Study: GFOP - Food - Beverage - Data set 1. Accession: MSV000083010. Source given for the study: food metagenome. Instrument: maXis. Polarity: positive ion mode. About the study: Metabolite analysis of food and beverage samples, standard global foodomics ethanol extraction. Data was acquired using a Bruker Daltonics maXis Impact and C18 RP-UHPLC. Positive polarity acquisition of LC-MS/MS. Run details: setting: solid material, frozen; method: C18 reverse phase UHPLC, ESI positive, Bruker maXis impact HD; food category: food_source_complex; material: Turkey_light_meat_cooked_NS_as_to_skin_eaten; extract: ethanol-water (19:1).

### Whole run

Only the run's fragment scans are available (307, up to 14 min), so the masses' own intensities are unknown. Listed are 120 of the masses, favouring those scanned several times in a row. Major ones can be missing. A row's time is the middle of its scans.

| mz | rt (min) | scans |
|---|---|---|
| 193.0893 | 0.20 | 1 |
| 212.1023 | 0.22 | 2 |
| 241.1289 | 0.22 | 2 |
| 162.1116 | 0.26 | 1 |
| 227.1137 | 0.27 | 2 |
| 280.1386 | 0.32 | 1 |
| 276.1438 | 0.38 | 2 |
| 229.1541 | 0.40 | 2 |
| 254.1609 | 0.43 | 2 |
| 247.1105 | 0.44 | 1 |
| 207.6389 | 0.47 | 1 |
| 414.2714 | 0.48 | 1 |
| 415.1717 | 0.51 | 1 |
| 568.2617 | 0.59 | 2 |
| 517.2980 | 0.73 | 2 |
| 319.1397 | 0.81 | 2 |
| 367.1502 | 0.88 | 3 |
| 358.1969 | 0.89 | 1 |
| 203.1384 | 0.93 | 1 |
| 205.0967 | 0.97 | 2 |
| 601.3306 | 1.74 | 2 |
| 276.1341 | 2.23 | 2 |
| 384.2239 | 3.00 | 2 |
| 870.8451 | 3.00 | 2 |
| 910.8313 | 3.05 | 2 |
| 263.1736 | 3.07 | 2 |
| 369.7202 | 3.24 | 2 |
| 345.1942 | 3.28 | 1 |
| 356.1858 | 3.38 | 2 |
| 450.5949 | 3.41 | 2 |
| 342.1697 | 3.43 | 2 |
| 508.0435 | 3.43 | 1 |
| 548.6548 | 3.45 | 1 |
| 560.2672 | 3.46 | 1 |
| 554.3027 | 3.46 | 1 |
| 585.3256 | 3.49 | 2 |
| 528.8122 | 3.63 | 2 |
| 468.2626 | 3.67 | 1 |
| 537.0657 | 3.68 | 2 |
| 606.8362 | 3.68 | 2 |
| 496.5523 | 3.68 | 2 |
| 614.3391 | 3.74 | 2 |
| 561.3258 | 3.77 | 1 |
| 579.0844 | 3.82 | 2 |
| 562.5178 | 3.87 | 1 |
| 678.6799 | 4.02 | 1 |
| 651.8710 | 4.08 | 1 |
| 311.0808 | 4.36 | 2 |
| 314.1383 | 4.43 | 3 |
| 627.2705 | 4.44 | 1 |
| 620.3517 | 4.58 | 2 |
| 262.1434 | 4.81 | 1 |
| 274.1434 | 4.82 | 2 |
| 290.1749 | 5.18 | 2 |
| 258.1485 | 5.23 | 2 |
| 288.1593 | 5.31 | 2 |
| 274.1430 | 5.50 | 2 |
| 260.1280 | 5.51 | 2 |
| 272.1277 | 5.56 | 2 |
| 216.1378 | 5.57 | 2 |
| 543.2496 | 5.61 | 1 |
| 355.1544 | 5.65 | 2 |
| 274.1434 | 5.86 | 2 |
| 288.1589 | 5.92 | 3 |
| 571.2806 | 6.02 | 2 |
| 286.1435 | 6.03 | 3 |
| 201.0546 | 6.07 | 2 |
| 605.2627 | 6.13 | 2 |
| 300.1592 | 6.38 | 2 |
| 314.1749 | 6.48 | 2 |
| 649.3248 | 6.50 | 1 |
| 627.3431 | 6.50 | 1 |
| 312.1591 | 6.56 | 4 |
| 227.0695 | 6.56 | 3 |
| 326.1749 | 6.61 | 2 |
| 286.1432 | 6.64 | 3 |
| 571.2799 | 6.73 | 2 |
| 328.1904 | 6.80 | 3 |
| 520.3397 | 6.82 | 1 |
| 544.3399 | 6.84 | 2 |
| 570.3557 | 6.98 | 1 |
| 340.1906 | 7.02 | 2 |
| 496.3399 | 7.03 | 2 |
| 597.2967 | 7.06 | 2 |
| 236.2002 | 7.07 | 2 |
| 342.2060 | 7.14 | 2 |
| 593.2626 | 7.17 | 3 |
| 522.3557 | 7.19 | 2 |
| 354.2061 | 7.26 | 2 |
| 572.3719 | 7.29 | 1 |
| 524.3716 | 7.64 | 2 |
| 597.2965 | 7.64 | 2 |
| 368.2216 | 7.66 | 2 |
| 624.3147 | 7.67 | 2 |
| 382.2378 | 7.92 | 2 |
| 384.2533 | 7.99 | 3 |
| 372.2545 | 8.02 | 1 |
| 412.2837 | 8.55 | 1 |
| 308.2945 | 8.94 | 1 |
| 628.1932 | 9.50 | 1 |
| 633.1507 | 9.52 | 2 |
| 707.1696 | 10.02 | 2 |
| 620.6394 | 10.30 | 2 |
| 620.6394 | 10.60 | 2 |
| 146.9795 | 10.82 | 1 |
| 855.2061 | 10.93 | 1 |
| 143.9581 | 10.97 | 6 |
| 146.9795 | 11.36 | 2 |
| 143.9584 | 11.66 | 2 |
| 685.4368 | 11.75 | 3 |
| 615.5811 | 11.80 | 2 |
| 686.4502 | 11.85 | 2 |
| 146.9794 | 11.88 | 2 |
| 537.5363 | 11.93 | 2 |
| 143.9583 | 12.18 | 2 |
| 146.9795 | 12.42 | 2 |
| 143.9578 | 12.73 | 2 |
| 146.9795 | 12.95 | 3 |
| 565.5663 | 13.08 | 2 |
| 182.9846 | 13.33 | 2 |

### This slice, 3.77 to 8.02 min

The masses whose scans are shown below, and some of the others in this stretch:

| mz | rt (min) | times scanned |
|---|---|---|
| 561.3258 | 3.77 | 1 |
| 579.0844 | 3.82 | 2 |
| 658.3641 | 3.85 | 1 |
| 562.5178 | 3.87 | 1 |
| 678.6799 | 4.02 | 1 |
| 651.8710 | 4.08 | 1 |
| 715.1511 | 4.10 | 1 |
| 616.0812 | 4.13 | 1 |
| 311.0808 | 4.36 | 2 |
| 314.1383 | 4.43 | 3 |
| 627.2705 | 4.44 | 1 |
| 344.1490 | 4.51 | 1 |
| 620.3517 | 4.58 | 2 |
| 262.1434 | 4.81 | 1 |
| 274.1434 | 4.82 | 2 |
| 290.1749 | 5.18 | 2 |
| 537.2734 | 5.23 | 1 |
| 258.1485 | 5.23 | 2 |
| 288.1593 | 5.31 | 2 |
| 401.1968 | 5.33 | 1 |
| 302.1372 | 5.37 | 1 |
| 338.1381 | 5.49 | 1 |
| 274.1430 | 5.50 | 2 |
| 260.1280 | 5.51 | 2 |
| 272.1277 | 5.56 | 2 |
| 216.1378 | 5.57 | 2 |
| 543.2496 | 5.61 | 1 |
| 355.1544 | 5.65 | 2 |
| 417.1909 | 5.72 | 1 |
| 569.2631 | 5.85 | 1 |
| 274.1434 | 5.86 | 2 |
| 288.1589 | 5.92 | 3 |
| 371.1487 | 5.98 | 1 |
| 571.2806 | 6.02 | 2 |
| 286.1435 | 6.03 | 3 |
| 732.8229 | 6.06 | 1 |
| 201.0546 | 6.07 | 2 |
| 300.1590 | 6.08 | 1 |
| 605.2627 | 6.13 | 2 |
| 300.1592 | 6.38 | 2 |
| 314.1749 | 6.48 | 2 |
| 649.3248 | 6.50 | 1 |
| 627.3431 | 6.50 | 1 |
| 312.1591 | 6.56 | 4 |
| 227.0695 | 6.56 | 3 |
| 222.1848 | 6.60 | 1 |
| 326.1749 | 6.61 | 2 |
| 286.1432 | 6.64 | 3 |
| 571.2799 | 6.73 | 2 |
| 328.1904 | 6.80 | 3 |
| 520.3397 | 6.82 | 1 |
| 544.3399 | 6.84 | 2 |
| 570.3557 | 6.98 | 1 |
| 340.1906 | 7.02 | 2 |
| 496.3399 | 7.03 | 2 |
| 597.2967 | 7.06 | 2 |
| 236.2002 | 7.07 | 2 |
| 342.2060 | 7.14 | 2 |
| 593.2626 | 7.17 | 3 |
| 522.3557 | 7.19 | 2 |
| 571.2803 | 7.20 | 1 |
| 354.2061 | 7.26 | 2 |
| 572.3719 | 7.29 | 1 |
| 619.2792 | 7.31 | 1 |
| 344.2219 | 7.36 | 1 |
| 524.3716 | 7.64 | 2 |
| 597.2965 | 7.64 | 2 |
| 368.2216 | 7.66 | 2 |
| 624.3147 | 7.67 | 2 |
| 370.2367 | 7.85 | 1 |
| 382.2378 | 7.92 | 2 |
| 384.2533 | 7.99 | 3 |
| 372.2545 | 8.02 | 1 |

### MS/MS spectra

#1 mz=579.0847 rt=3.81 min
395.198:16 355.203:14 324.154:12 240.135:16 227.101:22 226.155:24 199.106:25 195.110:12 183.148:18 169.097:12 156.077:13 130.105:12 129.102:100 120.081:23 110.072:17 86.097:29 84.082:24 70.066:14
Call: Fragments with one fitting formula: 120.081 C8H10N+, 70.066 C4H8N+.

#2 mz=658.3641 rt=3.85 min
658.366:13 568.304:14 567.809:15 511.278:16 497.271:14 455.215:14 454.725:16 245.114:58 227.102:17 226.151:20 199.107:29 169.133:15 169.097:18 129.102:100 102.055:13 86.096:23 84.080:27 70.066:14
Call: Fragments with one fitting formula: 169.133 C9H17N2O+, 129.102 C6H13N2O+, 102.055 C4H8NO2+, 86.096 C5H12N+, 84.080 C5H10N+, 70.066 C4H8N+.

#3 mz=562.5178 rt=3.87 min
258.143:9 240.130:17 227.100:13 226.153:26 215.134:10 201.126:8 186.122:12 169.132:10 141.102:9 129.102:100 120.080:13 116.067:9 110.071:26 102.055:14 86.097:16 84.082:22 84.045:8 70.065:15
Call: Fragments with one fitting formula: 141.102 C7H13N2O+, 120.080 C8H10N+, 102.055 C4H8NO2+, 86.097 C5H12N+, 84.045 C4H6NO+, 70.065 C4H8N+.

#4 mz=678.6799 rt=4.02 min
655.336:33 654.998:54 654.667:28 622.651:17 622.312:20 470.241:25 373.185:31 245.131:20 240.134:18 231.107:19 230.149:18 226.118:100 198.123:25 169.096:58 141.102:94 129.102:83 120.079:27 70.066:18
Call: Fragments with one fitting formula: 141.102 C7H13N2O+, 129.102 C6H13N2O+.

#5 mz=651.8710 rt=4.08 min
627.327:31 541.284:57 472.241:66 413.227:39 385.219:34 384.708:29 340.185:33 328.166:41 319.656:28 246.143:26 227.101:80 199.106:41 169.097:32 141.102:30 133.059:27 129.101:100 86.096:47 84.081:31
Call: Fragments with one fitting formula: 86.096 C5H12N+, 84.081 C5H10N+.

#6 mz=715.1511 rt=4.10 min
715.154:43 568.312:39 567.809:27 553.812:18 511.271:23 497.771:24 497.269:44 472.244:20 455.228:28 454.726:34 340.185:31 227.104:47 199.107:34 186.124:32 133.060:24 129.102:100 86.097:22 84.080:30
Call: Fragments with one fitting formula: 84.080 C5H10N+.

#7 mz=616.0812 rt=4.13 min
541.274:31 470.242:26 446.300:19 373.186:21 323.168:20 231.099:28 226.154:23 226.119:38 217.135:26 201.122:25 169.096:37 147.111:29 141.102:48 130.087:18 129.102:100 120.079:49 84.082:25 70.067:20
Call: Fragments with one fitting formula: 147.111 C6H15N2O2+, 130.087 C6H12NO2+, 129.102 C6H13N2O+, 120.079 C8H10N+.

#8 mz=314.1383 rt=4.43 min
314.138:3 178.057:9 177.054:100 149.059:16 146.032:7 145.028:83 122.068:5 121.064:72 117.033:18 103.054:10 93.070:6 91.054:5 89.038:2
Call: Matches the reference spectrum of feruloyltyramine. Formula C18H19NO4, ion [M+H]+, structure COc1cc(C=CC(=O)NCCc2ccc(O)cc2)ccc1O. Compound class: Phenols.
Assigned peaks:
m/z 314.138 C18H20NO4+ precursor
m/z 177.054 C10H9O3+ feruloyl acylium
m/z 149.059 C9H9O2+
m/z 145.028 C9H5O2+
m/z 121.064 C8H9O+
m/z 117.033 C8H5O+
m/z 103.054 C8H7+
m/z 93.070 C7H9+
m/z 91.054 C7H7+ benzyl/tropylium
m/z 89.038 C7H5+

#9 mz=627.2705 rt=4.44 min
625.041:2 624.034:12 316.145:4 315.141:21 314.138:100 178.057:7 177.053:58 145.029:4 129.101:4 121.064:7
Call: Elutes with scan 8, and the two masses fit one molecule, C18H19NO4, as [M+H]+ there and [2M+H]+ here. That would make the ion C36H39N2O8+.
Assigned peaks:
m/z 314.138 C18H20NO4+
m/z 177.053 C10H9O3+
m/z 129.101 C6H13N2O+
m/z 121.064 C8H9O+

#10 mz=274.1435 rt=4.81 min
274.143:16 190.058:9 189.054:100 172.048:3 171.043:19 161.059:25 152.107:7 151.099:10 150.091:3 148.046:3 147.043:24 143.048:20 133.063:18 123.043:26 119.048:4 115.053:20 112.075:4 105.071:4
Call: Ion formula C16H20NO3+; adduct and structure open. (p = 1.00).
Assigned peaks:
m/z 274.143 C16H20NO3+ precursor
m/z 189.054 C11H9O3+ loss of C5H11N
m/z 171.043 C11H7O2+
m/z 161.059 C10H9O2+
m/z 152.107 C9H14NO+
m/z 147.043 C9H7O2+
m/z 143.048 C10H7O+
m/z 133.063 C9H9O+
m/z 123.043 C7H7O2+
m/z 115.053 C9H7+
m/z 112.075 C6H10NO+

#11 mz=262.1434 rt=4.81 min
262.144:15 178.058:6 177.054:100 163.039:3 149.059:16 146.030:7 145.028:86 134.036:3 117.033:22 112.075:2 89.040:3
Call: Ion formula C15H20NO3+; adduct and structure open. (p = 1.00). Likely class: Cinnamic acids and derivatives.
Assigned peaks:
m/z 262.144 C15H20NO3+ precursor
m/z 177.054 C10H9O3+ loss of C5H11N
m/z 149.059 C9H9O2+
m/z 145.028 C9H5O2+
m/z 117.033 C8H5O+

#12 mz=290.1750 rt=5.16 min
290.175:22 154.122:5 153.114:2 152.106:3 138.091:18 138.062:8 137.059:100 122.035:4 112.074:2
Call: Ion formula C17H24NO3+; adduct and structure open. (p = 0.99). Likely class: Phenols.
Assigned peaks:
m/z 290.175 C17H24NO3+ precursor
m/z 154.122 C9H16NO+
m/z 138.091 C8H12NO+
m/z 137.059 C8H9O2+

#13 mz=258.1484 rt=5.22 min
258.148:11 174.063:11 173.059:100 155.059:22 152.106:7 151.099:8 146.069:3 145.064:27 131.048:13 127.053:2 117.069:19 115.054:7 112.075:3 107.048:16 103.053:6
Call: Ion formula C16H20NO2+; adduct and structure open. (p = 1.00).
Assigned peaks:
m/z 258.148 C16H20NO2+ precursor
m/z 173.059 C11H9O2+ loss of C5H11N
m/z 152.106 C9H14NO+
m/z 145.064 C10H9O+
m/z 131.048 C9H7O+
m/z 117.069 C9H9+
m/z 115.054 C9H7+
m/z 107.048 C7H7O+
m/z 103.053 C8H7+

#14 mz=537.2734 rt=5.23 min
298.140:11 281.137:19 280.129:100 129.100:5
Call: Likely formula C16H19NO2 ([2M+Na]+, ion C32H38N2NaO4+). This ion alone may not settle the call. (p = 0.89).
Assigned peaks:
m/z 298.140 C16H21NNaO3+
m/z 281.137 C16H20NNaO2+•
m/z 280.129 C16H19NNaO2+

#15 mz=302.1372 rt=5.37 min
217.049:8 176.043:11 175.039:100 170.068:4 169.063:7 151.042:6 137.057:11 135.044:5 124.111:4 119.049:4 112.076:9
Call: Ion formula C17H20NO4+; adduct and structure open. (p = 0.95).
Assigned peaks:
m/z 217.049 C12H9O4+ loss of C5H11N
m/z 175.039 C10H7O3+
m/z 169.063 C12H9O+
m/z 135.044 C8H7O2+
m/z 124.111 C8H14N+
m/z 119.049 C8H7O+
m/z 112.076 C6H10NO+

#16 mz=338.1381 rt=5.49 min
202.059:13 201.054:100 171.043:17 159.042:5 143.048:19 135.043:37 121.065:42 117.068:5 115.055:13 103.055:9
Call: Ion formula C20H20NO4+; adduct and structure open. (p = 1.00). Likely class: Benzodioxoles.
Assigned peaks:
m/z 201.054 C12H9O3+
m/z 171.043 C11H7O2+
m/z 143.048 C10H7O+
m/z 135.043 C8H7O2+
m/z 121.065 C8H9O+
m/z 103.055 C8H7+

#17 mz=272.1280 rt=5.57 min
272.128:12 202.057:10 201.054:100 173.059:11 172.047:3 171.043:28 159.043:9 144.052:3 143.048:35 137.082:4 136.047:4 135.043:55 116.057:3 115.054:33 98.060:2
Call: C16H17NO3, seen as [M+H]+. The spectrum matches Piperyline, O=C(C=CC=Cc1ccc2c(c1)OCO2)N1CCCC1 (MSI level 2). Compound class: Benzodioxoles.
Assigned peaks:
m/z 272.128 C16H18NO3+ precursor
m/z 201.054 C12H9O3+ loss of C4H9N
m/z 173.059 C11H9O2+ loss of C5H9NO
m/z 171.043 C11H7O2+
m/z 159.043 C10H7O2+
m/z 143.048 C10H7O+
m/z 135.043 C8H7O2+
m/z 115.054 C9H7+
m/z 98.060 C5H8NO+

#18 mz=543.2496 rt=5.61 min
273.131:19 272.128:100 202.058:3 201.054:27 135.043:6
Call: Appears at about the same time as scan 17, and together they fit one molecule, C16H17NO3, as [M+H]+ there and [2M+H]+ here. So this ion is probably C32H35N2O6+.
Assigned peaks:
m/z 272.128 C16H18NO3+
m/z 201.054 C12H9O3+
m/z 135.043 C8H7O2+

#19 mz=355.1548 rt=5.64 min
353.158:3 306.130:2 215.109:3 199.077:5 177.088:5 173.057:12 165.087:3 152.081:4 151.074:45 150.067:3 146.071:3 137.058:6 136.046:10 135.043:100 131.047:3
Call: Ion formula C21H23O5+; adduct and structure open. (p = 0.99).
Assigned peaks:
m/z 151.074 C9H11O2+
m/z 137.058 C8H9O2+
m/z 135.043 C8H7O2+
Chance of each structure:
COc1ccc(CC2COC=C2Cc2ccc3c(c2)OCO3)cc1OC as [M+H]+ (in silico) (0.15)
3,4-dimethoxy-3,4-desmethylenedioxycubebin, COc1ccc(CC2COC(O)C2Cc2ccc3c(c2)OCO3)cc1OC as [M+H-H2O]+ (0.13)
9-Hydroxy-3,4-dimethoxy-3',4'-methylenoxy-9,9'-epoxylignan, COc1ccc(CC2C(Cc3ccc4c(c3)OCO4)COC2O)cc1OC as [M+H-H2O]+ (0.06)
other (0.66)

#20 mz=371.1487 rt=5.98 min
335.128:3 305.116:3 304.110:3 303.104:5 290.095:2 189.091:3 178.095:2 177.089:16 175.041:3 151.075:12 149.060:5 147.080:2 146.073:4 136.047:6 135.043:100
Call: Tentatively Kusunokinin, COc1ccc(CC2COC(=O)C2Cc2ccc3c(c2)OCO3)cc1OC (C21H22O6, [M+H]+). (p = 0.67). Likely class: Furanoid lignans.
Assigned peaks:
m/z 177.089 C11H13O2+
m/z 151.075 C9H11O2+
m/z 149.060 C9H9O2+
m/z 135.043 C8H7O2+
Chance of each structure for C21H22O6 [M+H]+:
Kusunokinin, COc1ccc(CC2COC(=O)C2Cc2ccc3c(c2)OCO3)cc1OC (0.67)
COc1ccc(CC2COC(=O)C2Cc2cccc3c2OCO3)cc1OC (0.04)
other (0.29)

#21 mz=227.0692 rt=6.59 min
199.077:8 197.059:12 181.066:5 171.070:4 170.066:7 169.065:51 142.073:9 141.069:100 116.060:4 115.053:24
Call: Mass differences fit CH2O to 197.059, C3H2O3 to 141.069. Fragments with one fitting formula: 141.069 C11H9+, 115.053 C9H7+.

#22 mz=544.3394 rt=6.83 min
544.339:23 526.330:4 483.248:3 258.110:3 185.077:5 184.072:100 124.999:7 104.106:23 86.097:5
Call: Lipid: LPC 20:4 (C28H50NO7P, [M+H]+). Double-bond position and branching are not determined.
Assigned peaks:
m/z 544.339 C28H51NO7P+ precursor
m/z 184.072 C5H15NO4P+
m/z 124.999 C2H6O4P+
m/z 104.106 C5H14NO+
m/z 86.097 C5H12N+

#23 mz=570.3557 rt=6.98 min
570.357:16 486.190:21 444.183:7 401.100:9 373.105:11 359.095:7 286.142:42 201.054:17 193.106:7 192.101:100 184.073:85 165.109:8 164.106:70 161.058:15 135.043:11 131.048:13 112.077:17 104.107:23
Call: Lipid: LPC 22:5 (C30H52NO7P, [M+H]+). Double-bond position and branching are not determined.
Assigned peaks:
m/z 570.357 C30H53NO7P+ precursor
m/z 286.142 C17H20NO3+
m/z 201.054 C12H9O3+
m/z 192.101 C11H14NO2+
m/z 184.073 C5H15NO4P+
m/z 164.106 C10H14NO+
m/z 161.058 C10H9O2+
m/z 135.043 C8H7O2+
m/z 131.048 C9H7O+
m/z 104.107 C5H14NO+

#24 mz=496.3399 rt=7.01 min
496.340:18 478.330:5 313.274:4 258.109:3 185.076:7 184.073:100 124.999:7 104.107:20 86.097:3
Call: Lipid: LPC 16:0 (C24H50NO7P, [M+H]+). The spectrum gives chain length, not branching or attachment site.
Assigned peaks:
m/z 496.340 C24H51NO7P+ precursor
m/z 478.330 C24H49NO6P+ loss of H2O
m/z 313.274 C19H37O3+
m/z 184.073 C5H15NO4P+
m/z 124.999 C2H6O4P+
m/z 104.107 C5H14NO+

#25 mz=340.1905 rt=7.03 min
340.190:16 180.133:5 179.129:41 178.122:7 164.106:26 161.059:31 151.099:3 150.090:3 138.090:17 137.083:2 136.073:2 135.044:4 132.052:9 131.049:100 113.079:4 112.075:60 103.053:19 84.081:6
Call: Ion formula C21H26NO3+; adduct and structure open. (p = 0.99). Likely class: Benzodioxoles.
Assigned peaks:
m/z 340.190 C21H26NO3+ precursor
m/z 179.129 C11H17NO+•
m/z 178.122 C11H16NO+
m/z 164.106 C10H14NO+
m/z 161.059 C10H9O2+
m/z 138.090 C8H12NO+
m/z 135.044 C8H7O2+
m/z 131.049 C9H7O+
m/z 112.075 C6H10NO+
m/z 103.053 C8H7+
m/z 84.081 C5H10N+

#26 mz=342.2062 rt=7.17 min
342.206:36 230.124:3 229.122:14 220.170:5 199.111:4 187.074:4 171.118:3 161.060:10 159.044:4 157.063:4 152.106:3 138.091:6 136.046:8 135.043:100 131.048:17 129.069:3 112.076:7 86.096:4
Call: Putatively Pipernonaline (C21H27NO3, [M+H]+): O=C(C=CCCCCC=Cc1ccc2c(c1)OCO2)N1CCCCC1 A positional isomer or stereoisomer could give the same spectrum. Class: Organoheterocyclic compounds > Benzodioxoles.
Assigned peaks:
m/z 342.206 C21H28NO3+ precursor
m/z 229.122 C15H17O2+
m/z 220.170 C14H22NO+
m/z 199.111 C14H15O+
m/z 187.074 C12H11O2+
m/z 161.060 C10H9O2+
m/z 159.044 C10H7O2+
m/z 157.063 C11H9O+
m/z 152.106 C9H14NO+
m/z 138.091 C8H12NO+
m/z 135.043 C8H7O2+
m/z 131.048 C9H7O+
m/z 129.069 C10H9+
m/z 112.076 C6H10NO+
m/z 86.096 C5H12N+

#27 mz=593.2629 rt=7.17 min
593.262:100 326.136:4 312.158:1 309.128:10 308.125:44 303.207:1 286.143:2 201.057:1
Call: Ion formula C34H38N2NaO6+; adduct and structure open. (p = 0.96).
Assigned peaks:
m/z 593.262 C34H38N2NaO6+ precursor
m/z 286.143 C17H20NO3+

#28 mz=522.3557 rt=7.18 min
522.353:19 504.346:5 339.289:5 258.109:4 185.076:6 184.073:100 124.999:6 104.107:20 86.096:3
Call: Fragments are those of a lysophosphatidylcholine. Mass fits LPC 18:1, C26H52NO7P, as [M+H]+.
Assigned peaks:
m/z 522.353 C26H53NO7P+ precursor
m/z 339.289 C21H39O3+
m/z 258.109 C8H21NO6P+
m/z 184.073 C5H15NO4P+
m/z 124.999 C2H6O4P+
m/z 104.107 C5H14NO+

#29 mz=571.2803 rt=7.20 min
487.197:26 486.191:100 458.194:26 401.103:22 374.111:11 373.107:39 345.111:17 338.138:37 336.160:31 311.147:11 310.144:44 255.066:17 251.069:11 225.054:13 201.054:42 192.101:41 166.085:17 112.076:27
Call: [M+H]+ of C34H38N2O6; a weak lead is O=C(C1C=CC(c2ccc3c(c2)OCO3)C(C=Cc2ccc3c(c2)OCO3)C1C(=O)N1CCCCC1)N1CCCCC1 or something close to it. (p = 0.51). Likely class: Benzodioxoles.
Assigned peaks:
m/z 486.191 C29H28NO6+ loss of C5H11N
m/z 458.194 C28H28NO5+
m/z 373.107 C23H17O5+
m/z 345.111 C22H17O4+
m/z 338.138 C20H20NO4+
m/z 310.144 C19H20NO3+
m/z 251.069 C16H11O3+
m/z 225.054 C14H9O3+
m/z 201.054 C12H9O3+
m/z 192.101 C11H14NO2+
m/z 166.085 C9H12NO2+
m/z 112.076 C6H10NO+
Chance of each structure for C34H38N2O6 [M+H]+:
O=C(C1C=CC(c2ccc3c(c2)OCO3)C(C=Cc2ccc3c(c2)OCO3)C1C(=O)N1CCCCC1)N1CCCCC1 (0.29)
O=C(C1C=CC(c2ccc3c(c2)OCO3)C(C(=O)N2CCCCC2)C1C=Cc1ccc2c(c1)OCO2)N1CCCCC1 (0.13)
Pipercyclobutanamide A(rel), O=C(C=CC1C(C=Cc2ccc3c(c2)OCO3)C(C(=O)N2CCCCC2)C1c1ccc2c(c1)OCO2)N1CCCCC1 (0.05)
O=C(C=CC1C(c2ccc3c(c2)OCO3)C=CC(C(=O)N2CCCCC2)C1c1ccc2c(c1)OCO2)N1CCCCC1 (0.05)
O=C(C1C(C=Cc2ccc3c(c2)OCO3)C(C=Cc2ccc3c(c2)OCO3)C1C(=O)N1CCCCC1)N1CCCCC1 (0.03)
other (0.45)

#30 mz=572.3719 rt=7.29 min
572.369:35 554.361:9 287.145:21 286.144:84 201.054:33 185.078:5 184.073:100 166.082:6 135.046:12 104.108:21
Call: Lipid: LPC 22:4 (C30H54NO7P, [M+H]+).
Assigned peaks:
m/z 572.369 C30H55NO7P+ precursor
m/z 554.361 C30H53NO6P+ loss of H2O
m/z 286.144 C17H20NO3+
m/z 201.054 C12H9O3+
m/z 184.073 C5H15NO4P+

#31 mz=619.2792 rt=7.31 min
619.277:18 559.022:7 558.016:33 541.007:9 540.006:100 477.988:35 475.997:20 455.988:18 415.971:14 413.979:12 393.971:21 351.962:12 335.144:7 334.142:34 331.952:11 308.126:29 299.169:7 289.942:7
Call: Ion formula C36H40N2NaO6+; adduct and structure open. This ion alone may not settle the call. Much of the strong signal is not assigned to this ion.

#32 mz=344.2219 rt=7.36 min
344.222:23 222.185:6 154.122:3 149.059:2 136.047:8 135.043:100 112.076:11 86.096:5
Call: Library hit: Piperolein B; C21H29NO3; [M+H]+; O=C(CCCCCCC=Cc1ccc2c(c1)OCO2)N1CCCCC1. Class: Benzodioxoles.
Assigned peaks:
m/z 344.222 C21H30NO3+ precursor
m/z 222.185 C14H24NO+
m/z 154.122 C9H16NO+
m/z 135.043 C8H7O2+
m/z 112.076 C6H10NO+
m/z 86.096 C5H12N+

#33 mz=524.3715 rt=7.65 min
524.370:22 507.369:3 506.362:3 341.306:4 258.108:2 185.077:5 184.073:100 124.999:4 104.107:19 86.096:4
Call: [M+H]+ of LPC 18:0, C26H54NO7P (rule-based lipid annotation).
Assigned peaks:
m/z 524.370 C26H55NO7P+ precursor
m/z 184.073 C5H15NO4P+
m/z 124.999 C2H6O4P+
m/z 104.107 C5H14NO+

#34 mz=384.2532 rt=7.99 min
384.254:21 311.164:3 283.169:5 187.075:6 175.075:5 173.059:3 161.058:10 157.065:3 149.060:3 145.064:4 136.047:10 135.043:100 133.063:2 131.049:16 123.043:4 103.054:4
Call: Putatively guineensine (C24H33NO3, [M+H]+): CC(C)CNC(=O)C=CC=CCCCCCCC=Cc1ccc2c(c1)OCO2 Branching and double-bond position are not determined by this spectrum. Class: Organoheterocyclic compounds > Benzodioxoles.
Assigned peaks:
m/z 384.254 C24H34NO3+ precursor
m/z 283.169 C19H23O2+
m/z 187.075 C12H11O2+
m/z 175.075 C11H11O2+
m/z 173.059 C11H9O2+
m/z 161.058 C10H9O2+
m/z 149.060 C9H9O2+
m/z 145.064 C10H9O+
m/z 135.043 C8H7O2+
m/z 133.063 C9H9O+
m/z 131.049 C9H7O+
m/z 123.043 C7H7O2+
m/z 103.054 C8H7+

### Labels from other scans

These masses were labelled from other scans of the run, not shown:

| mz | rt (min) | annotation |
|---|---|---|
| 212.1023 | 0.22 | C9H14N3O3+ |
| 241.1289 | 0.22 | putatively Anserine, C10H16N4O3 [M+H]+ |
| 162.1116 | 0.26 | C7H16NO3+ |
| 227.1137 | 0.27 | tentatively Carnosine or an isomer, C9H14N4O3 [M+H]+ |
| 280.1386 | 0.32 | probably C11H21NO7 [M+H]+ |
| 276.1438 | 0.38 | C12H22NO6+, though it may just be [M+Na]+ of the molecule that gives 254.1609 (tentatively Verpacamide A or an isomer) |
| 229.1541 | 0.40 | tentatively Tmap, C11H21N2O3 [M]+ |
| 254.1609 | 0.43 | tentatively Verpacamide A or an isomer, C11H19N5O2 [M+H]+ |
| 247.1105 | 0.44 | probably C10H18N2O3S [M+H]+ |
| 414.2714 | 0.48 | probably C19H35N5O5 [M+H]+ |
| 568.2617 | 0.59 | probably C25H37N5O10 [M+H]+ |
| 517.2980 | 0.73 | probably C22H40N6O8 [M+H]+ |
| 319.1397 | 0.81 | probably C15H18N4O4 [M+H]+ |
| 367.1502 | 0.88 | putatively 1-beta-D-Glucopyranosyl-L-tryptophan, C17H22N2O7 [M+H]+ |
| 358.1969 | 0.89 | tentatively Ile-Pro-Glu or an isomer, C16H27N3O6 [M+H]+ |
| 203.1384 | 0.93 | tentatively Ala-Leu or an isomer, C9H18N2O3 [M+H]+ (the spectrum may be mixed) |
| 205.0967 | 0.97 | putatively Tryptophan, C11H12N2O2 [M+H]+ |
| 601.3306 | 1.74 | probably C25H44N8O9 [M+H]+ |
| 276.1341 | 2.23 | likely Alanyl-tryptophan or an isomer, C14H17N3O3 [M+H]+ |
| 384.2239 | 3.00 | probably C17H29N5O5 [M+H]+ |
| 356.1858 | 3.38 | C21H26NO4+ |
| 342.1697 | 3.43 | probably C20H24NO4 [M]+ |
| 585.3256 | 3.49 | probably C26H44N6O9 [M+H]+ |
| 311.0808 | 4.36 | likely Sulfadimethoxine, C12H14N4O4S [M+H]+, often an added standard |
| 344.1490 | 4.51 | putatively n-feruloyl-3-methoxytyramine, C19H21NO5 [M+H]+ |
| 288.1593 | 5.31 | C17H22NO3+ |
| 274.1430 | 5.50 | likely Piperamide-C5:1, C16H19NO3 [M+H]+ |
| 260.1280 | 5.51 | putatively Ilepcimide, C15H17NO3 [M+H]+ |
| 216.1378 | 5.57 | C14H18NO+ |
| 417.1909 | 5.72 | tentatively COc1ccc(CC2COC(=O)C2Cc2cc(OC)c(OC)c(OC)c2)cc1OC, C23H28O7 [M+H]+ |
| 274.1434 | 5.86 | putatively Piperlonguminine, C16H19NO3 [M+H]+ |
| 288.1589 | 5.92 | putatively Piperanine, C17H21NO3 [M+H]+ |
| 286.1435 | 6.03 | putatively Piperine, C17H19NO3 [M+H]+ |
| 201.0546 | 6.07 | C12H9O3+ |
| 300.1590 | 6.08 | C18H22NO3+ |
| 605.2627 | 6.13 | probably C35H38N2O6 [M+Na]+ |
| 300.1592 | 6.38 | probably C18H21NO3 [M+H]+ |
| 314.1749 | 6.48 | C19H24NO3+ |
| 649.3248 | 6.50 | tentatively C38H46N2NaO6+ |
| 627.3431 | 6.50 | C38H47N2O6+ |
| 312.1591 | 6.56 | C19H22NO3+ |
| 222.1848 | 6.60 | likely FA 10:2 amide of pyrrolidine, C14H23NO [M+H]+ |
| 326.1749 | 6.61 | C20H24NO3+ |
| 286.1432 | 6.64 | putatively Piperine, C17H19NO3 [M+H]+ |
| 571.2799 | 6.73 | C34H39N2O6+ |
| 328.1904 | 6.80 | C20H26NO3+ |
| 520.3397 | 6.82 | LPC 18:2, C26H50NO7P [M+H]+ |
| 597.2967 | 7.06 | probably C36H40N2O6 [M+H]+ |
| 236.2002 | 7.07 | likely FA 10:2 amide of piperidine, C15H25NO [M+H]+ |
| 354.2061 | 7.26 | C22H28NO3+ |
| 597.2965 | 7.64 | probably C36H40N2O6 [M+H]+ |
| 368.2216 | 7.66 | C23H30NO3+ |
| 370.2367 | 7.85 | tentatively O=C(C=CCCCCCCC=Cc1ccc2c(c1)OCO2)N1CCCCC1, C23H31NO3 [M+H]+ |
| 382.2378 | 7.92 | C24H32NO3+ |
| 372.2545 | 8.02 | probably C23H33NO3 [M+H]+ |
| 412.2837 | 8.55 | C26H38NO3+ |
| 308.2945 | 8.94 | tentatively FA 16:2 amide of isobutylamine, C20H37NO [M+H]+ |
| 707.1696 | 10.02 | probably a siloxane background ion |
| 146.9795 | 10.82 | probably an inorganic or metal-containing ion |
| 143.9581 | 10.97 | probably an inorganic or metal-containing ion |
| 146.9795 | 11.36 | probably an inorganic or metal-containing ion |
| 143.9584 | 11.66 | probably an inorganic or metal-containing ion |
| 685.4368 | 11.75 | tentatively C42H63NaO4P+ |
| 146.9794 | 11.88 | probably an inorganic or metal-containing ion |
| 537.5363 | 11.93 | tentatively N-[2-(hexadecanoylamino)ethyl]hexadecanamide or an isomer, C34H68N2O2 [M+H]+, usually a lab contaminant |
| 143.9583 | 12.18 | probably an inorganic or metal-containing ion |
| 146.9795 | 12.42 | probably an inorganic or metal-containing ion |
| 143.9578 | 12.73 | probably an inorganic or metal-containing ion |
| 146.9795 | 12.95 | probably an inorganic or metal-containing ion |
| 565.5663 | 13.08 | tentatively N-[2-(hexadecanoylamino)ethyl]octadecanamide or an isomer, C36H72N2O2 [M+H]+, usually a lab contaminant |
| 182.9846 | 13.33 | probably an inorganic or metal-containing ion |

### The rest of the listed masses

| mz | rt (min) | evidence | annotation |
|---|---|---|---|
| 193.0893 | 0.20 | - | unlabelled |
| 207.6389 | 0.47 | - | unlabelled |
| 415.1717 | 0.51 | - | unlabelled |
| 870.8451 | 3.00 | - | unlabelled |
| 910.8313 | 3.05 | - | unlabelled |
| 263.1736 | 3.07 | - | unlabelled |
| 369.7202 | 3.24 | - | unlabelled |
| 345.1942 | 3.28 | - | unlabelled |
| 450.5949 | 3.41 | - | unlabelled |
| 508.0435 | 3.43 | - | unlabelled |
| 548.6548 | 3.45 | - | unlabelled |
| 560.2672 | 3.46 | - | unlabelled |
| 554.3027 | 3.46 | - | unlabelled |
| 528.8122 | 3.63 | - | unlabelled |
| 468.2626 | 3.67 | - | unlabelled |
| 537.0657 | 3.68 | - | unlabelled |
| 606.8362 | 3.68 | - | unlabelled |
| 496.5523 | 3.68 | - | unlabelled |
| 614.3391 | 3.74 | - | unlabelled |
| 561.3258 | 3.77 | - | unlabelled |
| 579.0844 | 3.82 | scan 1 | unlabelled |
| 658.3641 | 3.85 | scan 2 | unlabelled |
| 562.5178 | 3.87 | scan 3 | unlabelled |
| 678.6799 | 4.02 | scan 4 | unlabelled |
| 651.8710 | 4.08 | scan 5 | unlabelled |
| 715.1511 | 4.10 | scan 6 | unlabelled |
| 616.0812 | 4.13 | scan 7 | unlabelled |
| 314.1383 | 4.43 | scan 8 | putatively feruloyltyramine, C18H19NO4 [M+H]+ |
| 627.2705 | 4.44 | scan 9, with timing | probably [2M+H]+ of the molecule that gives 314.1383 (putatively feruloyltyramine) |
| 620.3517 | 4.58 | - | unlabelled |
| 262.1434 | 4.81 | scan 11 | C15H20NO3+ |
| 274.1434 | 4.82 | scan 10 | C16H20NO3+ |
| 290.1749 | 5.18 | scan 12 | C17H24NO3+ |
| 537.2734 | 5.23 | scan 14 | probably C16H19NO2 [2M+Na]+ |
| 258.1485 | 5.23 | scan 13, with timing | probably [M+H]+ of the molecule that gives 537.2734 (C16H19NO2) |
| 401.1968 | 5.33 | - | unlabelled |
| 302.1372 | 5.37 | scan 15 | C17H20NO4+ |
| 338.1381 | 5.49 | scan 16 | C20H20NO4+ |
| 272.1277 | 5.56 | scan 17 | putatively Piperyline, C16H17NO3 [M+H]+ |
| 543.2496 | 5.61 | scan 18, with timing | probably [2M+H]+ of the molecule that gives 272.1277 (putatively Piperyline) |
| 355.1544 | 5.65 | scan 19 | C21H23O5+ |
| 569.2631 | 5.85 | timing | probably [2M+Na]+ of the molecule that gives 274.1434 (putatively Piperlonguminine) |
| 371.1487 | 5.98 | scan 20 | tentatively Kusunokinin, C21H22O6 [M+H]+ |
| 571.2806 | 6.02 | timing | probably [2M+H]+ of the molecule that gives 286.1435 (putatively Piperine) |
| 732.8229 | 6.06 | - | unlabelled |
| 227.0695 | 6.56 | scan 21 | unlabelled |
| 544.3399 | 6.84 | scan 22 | LPC 20:4, C28H50NO7P [M+H]+ |
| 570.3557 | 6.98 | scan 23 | LPC 22:5, C30H52NO7P [M+H]+ |
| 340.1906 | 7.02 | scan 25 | C21H26NO3+ |
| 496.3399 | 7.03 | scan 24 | LPC 16:0, C24H50NO7P [M+H]+ |
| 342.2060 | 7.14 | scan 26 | putatively Pipernonaline, C21H27NO3 [M+H]+ |
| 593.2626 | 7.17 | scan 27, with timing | probably [M+Na]+ of the molecule that gives 571.2803 (C34H38N2O6) |
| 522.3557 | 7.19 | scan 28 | LPC 18:1, C26H52NO7P [M+H]+ |
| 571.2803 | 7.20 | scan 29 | tentatively O=C(C1C=CC(c2ccc3c(c2)OCO3)C(C=Cc2ccc3c(c2)OCO3)C1C(=O)N1CCCCC1)N1CCCCC1 or an isomer, C34H38N2O6 [M+H]+ |
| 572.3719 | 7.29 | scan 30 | LPC 22:4, C30H54NO7P [M+H]+ |
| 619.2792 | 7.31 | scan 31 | probably C36H40N2NaO6+ (the spectrum may be mixed) |
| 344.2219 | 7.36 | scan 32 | putatively Piperolein B, C21H29NO3 [M+H]+ |
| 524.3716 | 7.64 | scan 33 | LPC 18:0, C26H54NO7P [M+H]+ |
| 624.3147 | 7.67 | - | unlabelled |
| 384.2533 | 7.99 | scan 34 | putatively guineensine or an isomer, C24H33NO3 [M+H]+ |
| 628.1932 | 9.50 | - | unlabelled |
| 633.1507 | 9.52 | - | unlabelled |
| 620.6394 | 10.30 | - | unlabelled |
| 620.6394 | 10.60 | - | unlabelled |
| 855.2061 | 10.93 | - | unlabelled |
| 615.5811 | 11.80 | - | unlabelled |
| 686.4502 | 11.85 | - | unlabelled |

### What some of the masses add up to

- At 4.43 min, 2 masses probably come from one molecule, putatively feruloyltyramine (C18H19NO4): 314.1383 [M+H]+ and 627.2705 [2M+H]+.
- At 5.23 min, 2 masses probably come from one molecule, C16H19NO2: 537.2734 [2M+Na]+ and 258.1485 [M+H]+.
- At 5.56 min, 2 masses probably come from one molecule, putatively Piperyline (C16H17NO3): 272.1277 [M+H]+ and 543.2496 [2M+H]+.
- At 5.86 min, 2 masses probably come from one molecule, putatively Piperlonguminine (C16H19NO3): 274.1434 [M+H]+ and 569.2631 [2M+Na]+.
- At 6.03 min, 2 masses probably come from one molecule, putatively Piperine (C17H19NO3): 286.1435 [M+H]+ and 571.2806 [2M+H]+.
- At 7.20 min, 2 masses probably come from one molecule, tentatively O=C(C1C=CC(c2ccc3c(c2)OCO3)C(C=Cc2ccc3c(c2)OCO3)C1C(=O)N1CCCCC1)N1CCCCC1 or an isomer (C34H38N2O6): 571.2803 [M+H]+ and 593.2626 [M+Na]+.